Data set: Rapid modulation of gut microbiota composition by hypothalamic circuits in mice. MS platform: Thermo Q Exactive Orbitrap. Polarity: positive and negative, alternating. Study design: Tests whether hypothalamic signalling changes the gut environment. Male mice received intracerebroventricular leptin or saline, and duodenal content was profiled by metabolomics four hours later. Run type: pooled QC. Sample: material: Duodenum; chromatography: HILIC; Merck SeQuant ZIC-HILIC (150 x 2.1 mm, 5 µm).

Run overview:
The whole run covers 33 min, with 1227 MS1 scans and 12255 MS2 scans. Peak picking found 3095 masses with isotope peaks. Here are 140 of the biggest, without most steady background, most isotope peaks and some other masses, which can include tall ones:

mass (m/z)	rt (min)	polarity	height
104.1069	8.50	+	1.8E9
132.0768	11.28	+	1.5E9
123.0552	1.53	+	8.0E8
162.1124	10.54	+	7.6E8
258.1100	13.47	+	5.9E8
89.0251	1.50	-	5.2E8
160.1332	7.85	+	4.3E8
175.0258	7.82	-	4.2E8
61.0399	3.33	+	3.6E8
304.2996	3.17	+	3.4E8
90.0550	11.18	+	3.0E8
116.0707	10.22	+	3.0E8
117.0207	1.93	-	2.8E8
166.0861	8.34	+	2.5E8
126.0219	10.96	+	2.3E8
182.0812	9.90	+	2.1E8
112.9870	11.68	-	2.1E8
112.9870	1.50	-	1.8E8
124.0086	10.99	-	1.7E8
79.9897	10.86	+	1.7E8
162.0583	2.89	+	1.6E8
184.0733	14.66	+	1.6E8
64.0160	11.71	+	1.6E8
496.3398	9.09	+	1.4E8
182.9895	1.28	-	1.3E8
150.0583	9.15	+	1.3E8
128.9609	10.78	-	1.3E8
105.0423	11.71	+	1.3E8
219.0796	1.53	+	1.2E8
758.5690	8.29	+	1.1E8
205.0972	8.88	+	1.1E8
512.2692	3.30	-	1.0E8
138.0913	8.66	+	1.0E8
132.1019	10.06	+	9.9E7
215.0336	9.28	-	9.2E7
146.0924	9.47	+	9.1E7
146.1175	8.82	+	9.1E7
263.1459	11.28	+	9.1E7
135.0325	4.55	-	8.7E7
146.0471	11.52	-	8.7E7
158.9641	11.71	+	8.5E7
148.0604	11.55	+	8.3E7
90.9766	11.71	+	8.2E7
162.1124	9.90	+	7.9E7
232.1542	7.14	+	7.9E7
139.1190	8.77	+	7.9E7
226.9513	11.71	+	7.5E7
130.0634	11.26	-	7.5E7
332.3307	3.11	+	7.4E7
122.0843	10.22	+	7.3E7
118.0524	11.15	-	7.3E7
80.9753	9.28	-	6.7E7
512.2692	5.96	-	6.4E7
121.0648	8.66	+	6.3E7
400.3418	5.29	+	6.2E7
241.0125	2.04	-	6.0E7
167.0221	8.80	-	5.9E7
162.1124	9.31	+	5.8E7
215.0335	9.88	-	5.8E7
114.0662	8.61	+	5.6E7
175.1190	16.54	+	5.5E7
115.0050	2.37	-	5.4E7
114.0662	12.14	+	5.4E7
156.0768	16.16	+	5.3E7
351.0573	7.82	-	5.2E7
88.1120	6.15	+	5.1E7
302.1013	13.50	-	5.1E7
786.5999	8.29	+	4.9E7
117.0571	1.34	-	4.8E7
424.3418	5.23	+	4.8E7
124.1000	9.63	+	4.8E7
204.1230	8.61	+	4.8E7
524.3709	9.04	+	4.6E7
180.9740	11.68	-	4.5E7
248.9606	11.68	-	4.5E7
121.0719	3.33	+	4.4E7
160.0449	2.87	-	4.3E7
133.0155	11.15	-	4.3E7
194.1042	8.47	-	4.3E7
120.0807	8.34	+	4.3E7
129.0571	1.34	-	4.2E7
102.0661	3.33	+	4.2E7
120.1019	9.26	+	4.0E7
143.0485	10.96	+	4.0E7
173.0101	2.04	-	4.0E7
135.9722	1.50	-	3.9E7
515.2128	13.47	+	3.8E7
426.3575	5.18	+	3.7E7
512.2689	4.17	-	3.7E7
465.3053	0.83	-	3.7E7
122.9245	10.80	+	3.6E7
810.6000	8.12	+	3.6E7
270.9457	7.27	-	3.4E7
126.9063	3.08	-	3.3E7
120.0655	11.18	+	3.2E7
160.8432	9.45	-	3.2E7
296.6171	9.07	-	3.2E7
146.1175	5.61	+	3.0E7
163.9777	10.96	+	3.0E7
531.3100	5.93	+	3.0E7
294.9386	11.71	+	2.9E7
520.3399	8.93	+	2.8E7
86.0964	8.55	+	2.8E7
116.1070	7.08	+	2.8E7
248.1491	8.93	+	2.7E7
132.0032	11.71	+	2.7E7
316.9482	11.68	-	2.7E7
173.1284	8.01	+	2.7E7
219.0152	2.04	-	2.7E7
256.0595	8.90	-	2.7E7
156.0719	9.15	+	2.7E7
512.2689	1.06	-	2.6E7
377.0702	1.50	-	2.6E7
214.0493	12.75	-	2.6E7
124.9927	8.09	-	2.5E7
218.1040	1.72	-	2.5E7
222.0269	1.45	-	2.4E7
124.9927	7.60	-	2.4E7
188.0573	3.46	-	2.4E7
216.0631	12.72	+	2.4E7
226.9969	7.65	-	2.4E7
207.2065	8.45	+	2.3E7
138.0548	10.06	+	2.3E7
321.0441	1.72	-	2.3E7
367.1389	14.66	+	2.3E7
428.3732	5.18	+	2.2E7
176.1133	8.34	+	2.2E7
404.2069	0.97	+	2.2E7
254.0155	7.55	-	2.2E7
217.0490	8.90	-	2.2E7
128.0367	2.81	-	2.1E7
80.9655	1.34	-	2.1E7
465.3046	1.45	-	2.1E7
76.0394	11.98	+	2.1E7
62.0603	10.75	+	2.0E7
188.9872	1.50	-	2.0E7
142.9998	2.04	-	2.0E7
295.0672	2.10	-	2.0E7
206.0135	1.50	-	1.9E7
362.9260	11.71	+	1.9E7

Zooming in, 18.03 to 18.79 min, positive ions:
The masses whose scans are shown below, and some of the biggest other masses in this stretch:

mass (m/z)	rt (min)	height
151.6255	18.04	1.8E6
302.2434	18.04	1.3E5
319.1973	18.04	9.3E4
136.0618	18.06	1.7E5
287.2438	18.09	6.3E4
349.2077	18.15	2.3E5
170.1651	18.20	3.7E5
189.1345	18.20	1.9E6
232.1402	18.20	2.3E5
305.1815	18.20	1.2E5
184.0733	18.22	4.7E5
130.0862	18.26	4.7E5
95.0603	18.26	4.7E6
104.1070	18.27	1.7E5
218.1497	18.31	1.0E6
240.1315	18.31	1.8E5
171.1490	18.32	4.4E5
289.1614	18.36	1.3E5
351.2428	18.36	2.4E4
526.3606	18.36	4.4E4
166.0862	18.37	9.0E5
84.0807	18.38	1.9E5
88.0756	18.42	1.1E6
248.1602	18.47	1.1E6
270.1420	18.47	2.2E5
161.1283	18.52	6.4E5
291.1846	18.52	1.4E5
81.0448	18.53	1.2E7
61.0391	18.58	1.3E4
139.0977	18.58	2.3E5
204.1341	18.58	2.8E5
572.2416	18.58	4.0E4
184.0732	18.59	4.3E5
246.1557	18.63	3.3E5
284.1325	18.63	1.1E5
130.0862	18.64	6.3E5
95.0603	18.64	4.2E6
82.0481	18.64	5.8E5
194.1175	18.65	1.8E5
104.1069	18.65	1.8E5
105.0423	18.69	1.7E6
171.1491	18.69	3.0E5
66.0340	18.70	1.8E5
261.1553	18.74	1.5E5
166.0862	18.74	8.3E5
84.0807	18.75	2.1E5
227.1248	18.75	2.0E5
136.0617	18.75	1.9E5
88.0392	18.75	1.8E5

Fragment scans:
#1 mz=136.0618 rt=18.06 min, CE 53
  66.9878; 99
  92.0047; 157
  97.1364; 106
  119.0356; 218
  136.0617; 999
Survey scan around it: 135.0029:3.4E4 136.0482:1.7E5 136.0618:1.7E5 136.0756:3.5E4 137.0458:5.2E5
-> The ion is C5H6N5+. The spectrum may be mixed.

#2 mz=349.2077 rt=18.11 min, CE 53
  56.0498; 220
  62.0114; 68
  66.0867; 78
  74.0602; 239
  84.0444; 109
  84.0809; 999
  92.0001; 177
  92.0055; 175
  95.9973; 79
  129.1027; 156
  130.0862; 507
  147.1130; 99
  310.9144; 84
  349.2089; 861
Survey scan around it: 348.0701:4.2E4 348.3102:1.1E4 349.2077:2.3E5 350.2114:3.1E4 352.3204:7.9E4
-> Ion C14H29N4O6+, likely [M+H]+ of C14H28N4O6; structure open. Confidence 0.94.
Ranked candidates for C14H28N4O6 [M+H]+:
Thr-Thr-Lys, CC(O)C(N)C(=O)NC(C(=O)NC(CCCCN)C(=O)O)C(C)O, p=47%
Thr-Lys-Thr, CC(O)C(N)C(=O)NC(CCCCN)C(=O)NC(C(=O)O)C(C)O, p=4%
not listed, p=49%
Annotated peaks:
349.2089: C14H29N4O6+ (precursor)
147.1130: C6H15N2O2+
130.0862: C6H12NO2+
129.1027: C6H13N2O+
92.0001: C4N2O+•
84.0809: C5H10N+
84.0444: C4H6NO+
74.0602: C3H8NO+
56.0498: C3H6N+

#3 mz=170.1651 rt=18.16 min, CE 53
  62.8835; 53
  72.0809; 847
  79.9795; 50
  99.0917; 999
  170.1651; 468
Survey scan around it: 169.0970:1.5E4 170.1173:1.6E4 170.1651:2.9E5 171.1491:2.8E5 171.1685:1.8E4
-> Ion C9H20N3+, likely [M+H]+ of C9H19N3; structure open. Confidence 0.74.
Annotated peaks:
170.1651: C9H20N3+ (precursor)
99.0917: C5H11N2+ (C4H9N lost)
72.0809: C4H10N+ (C5H10N2 lost)

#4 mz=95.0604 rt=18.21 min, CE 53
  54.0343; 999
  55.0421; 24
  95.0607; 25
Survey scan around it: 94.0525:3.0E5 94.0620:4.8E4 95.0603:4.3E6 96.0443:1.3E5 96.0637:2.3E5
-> The ion is C5H7N2+. Confidence 1.00.
Annotated peaks:
95.0607: C5H7N2+ (precursor)
54.0343: C3H4N+ (C2H3N lost)

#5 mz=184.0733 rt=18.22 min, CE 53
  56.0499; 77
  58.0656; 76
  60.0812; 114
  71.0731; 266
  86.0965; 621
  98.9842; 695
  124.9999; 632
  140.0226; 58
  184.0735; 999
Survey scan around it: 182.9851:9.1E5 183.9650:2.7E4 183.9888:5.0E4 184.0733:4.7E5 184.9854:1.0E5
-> The ion is C5H15NO4P+. Confidence 1.00.
Annotated peaks:
184.0735: C5H15NO4P+ (precursor)
124.9999: C2H6O4P+ (C3H9N lost)
98.9842: H4O4P+ (C5H11N lost)
86.0965: C5H12N+ (H3PO4 lost)
60.0812: C3H10N+ (C2H5O4P lost)
58.0656: C3H8N+ (C2H7O4P lost)
56.0499: C3H6N+

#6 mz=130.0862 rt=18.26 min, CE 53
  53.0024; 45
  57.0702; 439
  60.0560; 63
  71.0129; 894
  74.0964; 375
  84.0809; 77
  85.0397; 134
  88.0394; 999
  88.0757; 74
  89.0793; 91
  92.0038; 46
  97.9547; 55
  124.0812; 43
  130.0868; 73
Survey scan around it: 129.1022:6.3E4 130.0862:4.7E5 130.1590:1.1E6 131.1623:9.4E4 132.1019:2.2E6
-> Ion C6H12NO2+, likely [M+H]+ of C6H11NO2; structure open. Confidence 0.93.
Ranked candidates for C6H11NO2 [M+H]+:
CC(C)NC(=O)C=CO (in silico), p=9%
3-propoxyprop-2-enamide, CCCOC=CC(N)=O, p=3%
3-hydroxy-N-propylprop-2-enamide, CCCNC(=O)C=CO, p=3%
not listed, p=85%
Annotated peaks:
130.0868: C6H12NO2+ (precursor)
88.0757: C4H10NO+ (C2H2O lost)
88.0394: C3H6NO2+ (C3H6 lost)
84.0809: C5H10N+ (CH2O2 lost)
74.0964: C4H12N+ (C2O2 lost)
71.0129: C3H3O2+ (C3H9N lost)
57.0702: C4H9+ (C2H3NO2 lost)
53.0024: C3HO+

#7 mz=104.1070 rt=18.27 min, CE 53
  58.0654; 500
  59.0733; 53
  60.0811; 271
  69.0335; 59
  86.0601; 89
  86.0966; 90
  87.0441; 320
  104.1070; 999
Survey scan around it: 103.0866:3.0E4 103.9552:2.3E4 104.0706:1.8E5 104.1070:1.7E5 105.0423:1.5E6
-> C5H14NO, seen as [M]+; assigned to Choline, C[N+](C)(C)CCO. Confidence 0.95.
Ranked candidates for C5H14NO [M]+:
Choline, C[N+](C)(C)CCO, p=95%
not listed, p=5%
Annotated peaks:
104.1070: C5H14NO+ (precursor)
86.0966: C5H12N+ (H2O lost)
60.0811: C3H10N+ protonated trimethylamine
58.0654: C3H8N+ dimethyliminium

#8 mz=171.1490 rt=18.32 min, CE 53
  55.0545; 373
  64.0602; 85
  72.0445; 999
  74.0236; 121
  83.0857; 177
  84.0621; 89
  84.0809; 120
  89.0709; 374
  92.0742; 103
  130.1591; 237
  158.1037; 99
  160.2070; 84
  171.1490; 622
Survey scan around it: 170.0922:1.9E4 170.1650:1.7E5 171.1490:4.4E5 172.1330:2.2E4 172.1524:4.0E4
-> Ion C9H19N2O+, likely [M+H]+ of C9H18N2O; structure open. Confidence 0.94.
Ranked candidates for C9H18N2O [M+H]+:
3-Cyclohexyl-1,1-dimethylurea, CN(C)C(=O)NC1CCCCC1, p=25%
not listed, p=75%
Annotated peaks:
171.1490: C9H19N2O+ (precursor)
89.0709: C3H9N2O+ (C6H10 lost)
84.0809: C5H10N+ (C4H9NO lost)
83.0857: C6H11+ (C3H8N2O lost)
72.0445: C3H6NO+ (C6H13N lost)
55.0545: C4H7+ (C5H12N2O lost)

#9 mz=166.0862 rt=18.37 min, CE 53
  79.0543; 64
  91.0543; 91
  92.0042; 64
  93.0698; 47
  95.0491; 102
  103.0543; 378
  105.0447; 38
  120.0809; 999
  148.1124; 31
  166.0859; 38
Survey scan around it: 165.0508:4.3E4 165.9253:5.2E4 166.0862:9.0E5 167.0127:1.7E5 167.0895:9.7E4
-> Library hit: Phenylalanine; C9H11NO2; [M+H]+; c1cccc(CC(N)C(=O)O)c1.
Annotated peaks:
166.0859: C9H12NO2+ (precursor)
120.0809: C8H10N+ phenylalanine immonium
103.0543: C8H7+ (CH5NO2 lost)
95.0491: C6H7O+ (C3H5NO lost)
93.0698: C7H9+ (piece *Cc1ccccc1)
91.0543: C7H7+ benzyl/tropylium
79.0543: C6H7+ (piece *c1ccccc1)

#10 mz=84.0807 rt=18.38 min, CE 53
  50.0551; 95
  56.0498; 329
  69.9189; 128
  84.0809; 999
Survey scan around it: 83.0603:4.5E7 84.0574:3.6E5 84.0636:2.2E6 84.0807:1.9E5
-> The ion is C5H10N+. May be an in-source fragment. Confidence 1.00.
Annotated peaks:
84.0809: C5H10N+ (precursor)
56.0498: C3H6N+ (C2H4 lost)

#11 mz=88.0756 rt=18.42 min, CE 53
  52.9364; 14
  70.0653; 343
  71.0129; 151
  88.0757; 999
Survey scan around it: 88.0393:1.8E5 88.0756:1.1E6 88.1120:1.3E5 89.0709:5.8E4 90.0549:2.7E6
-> Ion C4H10NO+, likely [M+H]+ of C4H9NO; structure open. Confidence 0.93.
Ranked candidates for C4H9NO [M+H]+:
2-(1-Aziridinyl)ethanol, OCCN1CC1, p=15%
pyrrolidin-3-ol, OC1CCNC1, p=6%
Morpholine, C1COCCN1, p=6%
3-aminobutan-2-one, CC(=O)C(C)N, p=4%
not listed, p=69%
Annotated peaks:
88.0757: C4H10NO+ (precursor)
70.0653: C4H8N+ (H2O lost)

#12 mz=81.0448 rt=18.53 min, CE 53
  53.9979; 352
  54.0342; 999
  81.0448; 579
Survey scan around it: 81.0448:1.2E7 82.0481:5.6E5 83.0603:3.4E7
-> The ion is C4H5N2+. Confidence 0.99.
Ranked candidates for C4H4N2 [M+H]+:
Pyrimidine, c1cncnc1, p=8%
Pyrazine, c1cnccn1, p=8%
not listed, p=84%
Annotated peaks:
81.0448: C4H5N2+ (precursor)
54.0342: C3H4N+ (HCN lost)

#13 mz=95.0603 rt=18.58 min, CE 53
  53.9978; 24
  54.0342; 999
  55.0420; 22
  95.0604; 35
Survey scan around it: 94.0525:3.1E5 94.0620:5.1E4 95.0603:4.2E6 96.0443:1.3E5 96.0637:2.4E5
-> The ion is C5H7N2+. Confidence 1.00.
Annotated peaks:
95.0604: C5H7N2+ (precursor)
54.0342: C3H4N+ (C2H3N lost)

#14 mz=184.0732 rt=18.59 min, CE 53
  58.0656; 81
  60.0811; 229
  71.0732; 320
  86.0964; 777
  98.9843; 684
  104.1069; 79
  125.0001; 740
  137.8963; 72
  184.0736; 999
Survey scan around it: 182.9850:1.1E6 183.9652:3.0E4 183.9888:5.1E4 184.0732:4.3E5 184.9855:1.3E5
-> The ion is C5H15NO4P+. Confidence 1.00.
Annotated peaks:
184.0736: C5H15NO4P+ (precursor)
125.0001: C2H6O4P+ (C3H9N lost)
104.1069: C5H14NO+ (HPO3 lost)
98.9843: H4O4P+ (C5H11N lost)
86.0964: C5H12N+ (H3PO4 lost)
60.0811: C3H10N+ (C2H5O4P lost)
58.0656: C3H8N+ (C2H7O4P lost)

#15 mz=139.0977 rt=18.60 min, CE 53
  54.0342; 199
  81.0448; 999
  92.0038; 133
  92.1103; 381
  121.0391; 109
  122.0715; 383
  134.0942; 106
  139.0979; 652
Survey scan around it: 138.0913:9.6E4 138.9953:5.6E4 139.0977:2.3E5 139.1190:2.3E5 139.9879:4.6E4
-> The ion is C6H11N4+. Confidence 1.00. Class: Diazines.
Annotated peaks:
139.0979: C6H11N4+ (precursor)
122.0715: C6H8N3+ (NH3 lost)
81.0448: C4H5N2+ (C2H6N2 lost)
54.0342: C3H4N+ (C3H7N3 lost)

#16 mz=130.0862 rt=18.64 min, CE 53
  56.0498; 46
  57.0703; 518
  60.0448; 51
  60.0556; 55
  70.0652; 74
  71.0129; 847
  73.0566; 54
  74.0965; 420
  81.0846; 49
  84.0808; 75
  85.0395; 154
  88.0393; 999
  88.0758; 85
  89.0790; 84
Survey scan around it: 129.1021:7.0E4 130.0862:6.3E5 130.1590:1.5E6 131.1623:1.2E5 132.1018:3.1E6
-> Ion C6H12NO2+, likely [M+H]+ of C6H11NO2; structure open. Confidence 0.92.
Ranked candidates for C6H11NO2 [M+H]+:
CC(C)NC(=O)C=CO (in silico), p=9%
3-propoxyprop-2-enamide, CCCOC=CC(N)=O, p=3%
3-hydroxy-N-propylprop-2-enamide, CCCNC(=O)C=CO, p=3%
not listed, p=85%
Annotated peaks:
88.0758: C4H10NO+ (C2H2O lost)
88.0393: C3H6NO2+ (C3H6 lost)
84.0808: C5H10N+ (CH2O2 lost)
74.0965: C4H12N+ (C2O2 lost)
71.0129: C3H3O2+ (C3H9N lost)
70.0652: C4H8N+ (C2H4O2 lost)
60.0448: C2H6NO+ (C4H6O lost)
57.0703: C4H9+ (C2H3NO2 lost)
56.0498: C3H6N+ (C3H6O2 lost)

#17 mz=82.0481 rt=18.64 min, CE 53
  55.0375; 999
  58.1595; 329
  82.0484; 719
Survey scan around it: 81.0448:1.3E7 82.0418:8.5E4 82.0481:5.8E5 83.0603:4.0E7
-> The ion is C4H5N2+. What was isolated is the M+1 isotope of that ion.

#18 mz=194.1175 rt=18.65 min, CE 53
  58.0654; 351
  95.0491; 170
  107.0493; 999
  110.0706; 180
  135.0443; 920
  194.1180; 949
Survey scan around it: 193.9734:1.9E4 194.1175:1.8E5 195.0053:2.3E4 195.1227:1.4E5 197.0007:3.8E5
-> Mass differences fit C3H9N to 135.0443. Fragments with one fitting formula: 107.0493 C7H7O+, 95.0491 C6H7O+, 58.0654 C3H8N+. Formula: undetermined. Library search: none.

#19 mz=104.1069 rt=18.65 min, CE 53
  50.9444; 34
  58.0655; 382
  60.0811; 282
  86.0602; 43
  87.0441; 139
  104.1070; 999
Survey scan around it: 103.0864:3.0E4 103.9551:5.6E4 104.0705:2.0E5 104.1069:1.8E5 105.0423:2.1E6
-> [M]+ of C5H14NO; a weak lead is Choline, C[N+](C)(C)CCO or something close to it. Confidence 0.59. Class: Organonitrogen compounds. The spectrum may be mixed.
Ranked candidates for C5H14NO [M]+:
Choline, C[N+](C)(C)CCO, p=44%
not listed, p=56%
Annotated peaks:
104.1070: C5H14NO+ (precursor)
60.0811: C3H10N+ (C2H4O lost)
58.0655: C3H8N+ (C2H6O lost)

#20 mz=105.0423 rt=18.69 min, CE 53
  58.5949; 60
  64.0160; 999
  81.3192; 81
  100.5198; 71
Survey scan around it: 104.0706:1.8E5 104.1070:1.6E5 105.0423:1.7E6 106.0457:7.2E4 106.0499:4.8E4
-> The ion is C4H6N2Na+. Another ion of the same compound would help confirm this. Confidence 0.98.
Annotated peaks:
64.0160: C2H3NNa+ (C2H3N lost)

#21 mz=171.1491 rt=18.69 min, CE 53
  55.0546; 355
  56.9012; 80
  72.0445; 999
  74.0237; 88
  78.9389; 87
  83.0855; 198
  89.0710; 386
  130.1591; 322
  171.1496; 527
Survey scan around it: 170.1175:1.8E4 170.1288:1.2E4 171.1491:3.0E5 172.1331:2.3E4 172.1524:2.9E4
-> Ion C9H19N2O+, likely [M+H]+ of C9H18N2O; structure open. Confidence 0.92.
Ranked candidates for C9H18N2O [M+H]+:
3-Cyclohexyl-1,1-dimethylurea, CN(C)C(=O)NC1CCCCC1, p=44%
not listed, p=56%
Annotated peaks:
171.1496: C9H19N2O+ (precursor)
89.0710: C3H9N2O+ (C6H10 lost)
83.0855: C6H11+ (C3H8N2O lost)
72.0445: C3H6NO+ (C6H13N lost)
55.0546: C4H7+ (C5H12N2O lost)

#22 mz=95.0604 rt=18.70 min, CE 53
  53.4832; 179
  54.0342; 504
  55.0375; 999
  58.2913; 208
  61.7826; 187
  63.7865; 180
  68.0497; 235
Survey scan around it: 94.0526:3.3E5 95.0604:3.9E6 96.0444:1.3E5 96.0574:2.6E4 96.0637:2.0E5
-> The ion is C5H7N2+. Some main peaks are unassigned, so the spectrum may be mixed.

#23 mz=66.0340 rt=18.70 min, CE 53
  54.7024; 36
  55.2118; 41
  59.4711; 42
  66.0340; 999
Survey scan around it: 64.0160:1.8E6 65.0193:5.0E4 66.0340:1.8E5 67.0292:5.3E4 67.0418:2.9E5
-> Ion formula probably C4H4N+. Another ion of the same compound would help confirm this.

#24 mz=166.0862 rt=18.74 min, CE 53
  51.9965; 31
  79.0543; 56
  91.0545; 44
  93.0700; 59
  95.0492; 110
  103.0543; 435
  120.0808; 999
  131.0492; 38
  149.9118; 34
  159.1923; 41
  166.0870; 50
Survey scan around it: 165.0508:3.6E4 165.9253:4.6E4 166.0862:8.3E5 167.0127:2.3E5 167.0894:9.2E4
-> Phenylalanine, C9H11NO2, [M+H]+, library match (level 2). SMILES NC(Cc1ccccc1)C(=O)O.
Annotated peaks:
166.0870: C9H12NO2+ (precursor)
120.0808: C8H10N+ phenylalanine immonium
103.0543: C8H7+ (CH5NO2 lost)
95.0492: C6H7O+ (C3H5NO lost)
93.0700: C7H9+ (piece *Cc1ccccc1)
91.0545: C7H7+ benzyl/tropylium
79.0543: C6H7+ (piece *c1ccccc1)

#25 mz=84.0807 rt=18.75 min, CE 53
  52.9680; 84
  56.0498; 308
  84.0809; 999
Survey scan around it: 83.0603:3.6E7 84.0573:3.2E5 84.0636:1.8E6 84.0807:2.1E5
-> The ion is C5H10N+. This scan alone may not settle the call. Confidence 0.98. The spectrum may be mixed.
Annotated peaks:
84.0809: C5H10N+ (precursor)
56.0498: C3H6N+ (C2H4 lost)

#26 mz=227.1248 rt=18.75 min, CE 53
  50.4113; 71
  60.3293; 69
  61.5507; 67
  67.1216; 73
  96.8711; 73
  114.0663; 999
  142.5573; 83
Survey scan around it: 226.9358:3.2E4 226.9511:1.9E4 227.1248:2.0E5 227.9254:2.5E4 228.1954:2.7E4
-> The ion is C8H15N6O2+. This scan alone may not settle the call. Confidence 0.96.
Annotated peaks:
114.0663: C4H8N3O+ (C4H7N3O lost)

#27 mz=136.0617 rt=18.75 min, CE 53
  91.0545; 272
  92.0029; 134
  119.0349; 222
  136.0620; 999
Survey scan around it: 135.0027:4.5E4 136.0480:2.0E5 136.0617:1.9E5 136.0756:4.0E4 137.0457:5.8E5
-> Ion formula probably C5H6N5+. The spectrum may be mixed.

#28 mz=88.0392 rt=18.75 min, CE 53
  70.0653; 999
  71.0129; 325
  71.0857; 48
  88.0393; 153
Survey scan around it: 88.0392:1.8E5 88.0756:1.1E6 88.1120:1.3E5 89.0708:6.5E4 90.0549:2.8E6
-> The ion is C3H6NO2+. The spectrum may be mixed.

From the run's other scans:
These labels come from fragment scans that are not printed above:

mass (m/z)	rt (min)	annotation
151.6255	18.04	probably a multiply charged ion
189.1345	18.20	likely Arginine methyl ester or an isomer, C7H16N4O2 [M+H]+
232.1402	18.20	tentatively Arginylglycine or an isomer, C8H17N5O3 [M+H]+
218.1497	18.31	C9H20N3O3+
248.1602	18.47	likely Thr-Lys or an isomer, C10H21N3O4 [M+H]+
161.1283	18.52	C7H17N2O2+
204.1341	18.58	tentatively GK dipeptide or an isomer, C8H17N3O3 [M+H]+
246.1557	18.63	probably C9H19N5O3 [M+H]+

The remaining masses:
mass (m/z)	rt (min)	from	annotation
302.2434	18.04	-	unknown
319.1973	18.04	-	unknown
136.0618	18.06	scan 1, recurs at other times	probably C5H6N5+ (the spectrum may be mixed) (perhaps background, or a peak's tail)
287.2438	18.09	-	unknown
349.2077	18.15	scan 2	probably C14H28N4O6 [M+H]+
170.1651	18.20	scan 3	probably C9H19N3 [M+H]+
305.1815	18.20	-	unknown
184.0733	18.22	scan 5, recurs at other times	C5H15NO4P+ (perhaps background, or a peak's tail)
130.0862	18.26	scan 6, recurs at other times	probably C6H11NO2 [M+H]+ (perhaps background, or a peak's tail)
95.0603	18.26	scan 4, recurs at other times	C5H7N2+ (perhaps background, or a peak's tail)
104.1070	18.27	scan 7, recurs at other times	Choline, C5H14NO [M]+ (perhaps background, or a peak's tail)
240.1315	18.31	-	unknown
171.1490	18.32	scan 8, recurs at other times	probably C9H18N2O [M+H]+ (perhaps background, or a peak's tail)
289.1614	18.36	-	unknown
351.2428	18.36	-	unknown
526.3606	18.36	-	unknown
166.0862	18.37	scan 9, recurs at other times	putatively Phenylalanine, C9H11NO2 [M+H]+ (perhaps background, or a peak's tail)
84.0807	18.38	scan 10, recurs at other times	C5H10N+ (perhaps background, or a peak's tail)
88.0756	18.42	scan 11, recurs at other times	probably C4H9NO [M+H]+ (perhaps background, or a peak's tail)
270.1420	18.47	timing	probably [M+Na]+ of the molecule that gives 248.1602 (likely Thr-Lys or an isomer)
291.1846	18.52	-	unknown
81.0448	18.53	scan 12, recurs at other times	C4H5N2+ (perhaps background, or a peak's tail)
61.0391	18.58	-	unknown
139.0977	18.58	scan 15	C6H11N4+
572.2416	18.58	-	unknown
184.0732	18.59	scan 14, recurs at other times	C5H15NO4P+ (perhaps background, or a peak's tail)
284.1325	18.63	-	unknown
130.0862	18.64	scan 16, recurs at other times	probably C6H11NO2 [M+H]+ (perhaps background, or a peak's tail)
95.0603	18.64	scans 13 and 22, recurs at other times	C5H7N2+ (perhaps background, or a peak's tail)
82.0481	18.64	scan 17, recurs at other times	perhaps an isotope peak of C4H5N2+ (perhaps background, or a peak's tail)
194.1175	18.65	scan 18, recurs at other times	unknown (perhaps background, or a peak's tail)
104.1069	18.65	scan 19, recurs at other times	tentatively Choline or an isomer, C5H14NO [M]+ (the spectrum may be mixed) (perhaps background, or a peak's tail)
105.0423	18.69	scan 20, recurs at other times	probably C4H6N2Na+ (perhaps background, or a peak's tail)
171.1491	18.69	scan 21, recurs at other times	probably C9H18N2O [M+H]+ (perhaps background, or a peak's tail)
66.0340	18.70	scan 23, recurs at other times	tentatively C4H4N+ (perhaps background, or a peak's tail)
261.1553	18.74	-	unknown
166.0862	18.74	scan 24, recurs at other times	putatively Phenylalanine, C9H11NO2 [M+H]+ (perhaps background, or a peak's tail)
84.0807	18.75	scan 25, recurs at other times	probably C5H10N+ (the spectrum may be mixed) (perhaps background, or a peak's tail)
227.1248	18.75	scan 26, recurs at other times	probably C8H15N6O2+ (perhaps background, or a peak's tail)
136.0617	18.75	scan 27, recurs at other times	tentatively C5H6N5+ (the spectrum may be mixed) (perhaps background, or a peak's tail)
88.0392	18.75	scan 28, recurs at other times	probably C3H6NO2+ (the spectrum may be mixed) (perhaps background, or a peak's tail)

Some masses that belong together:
- At 18.47 min, 2 masses probably come from one molecule, likely Thr-Lys or an isomer (C10H21N3O4): 248.1602 [M+H]+ and 270.1420 [M+Na]+.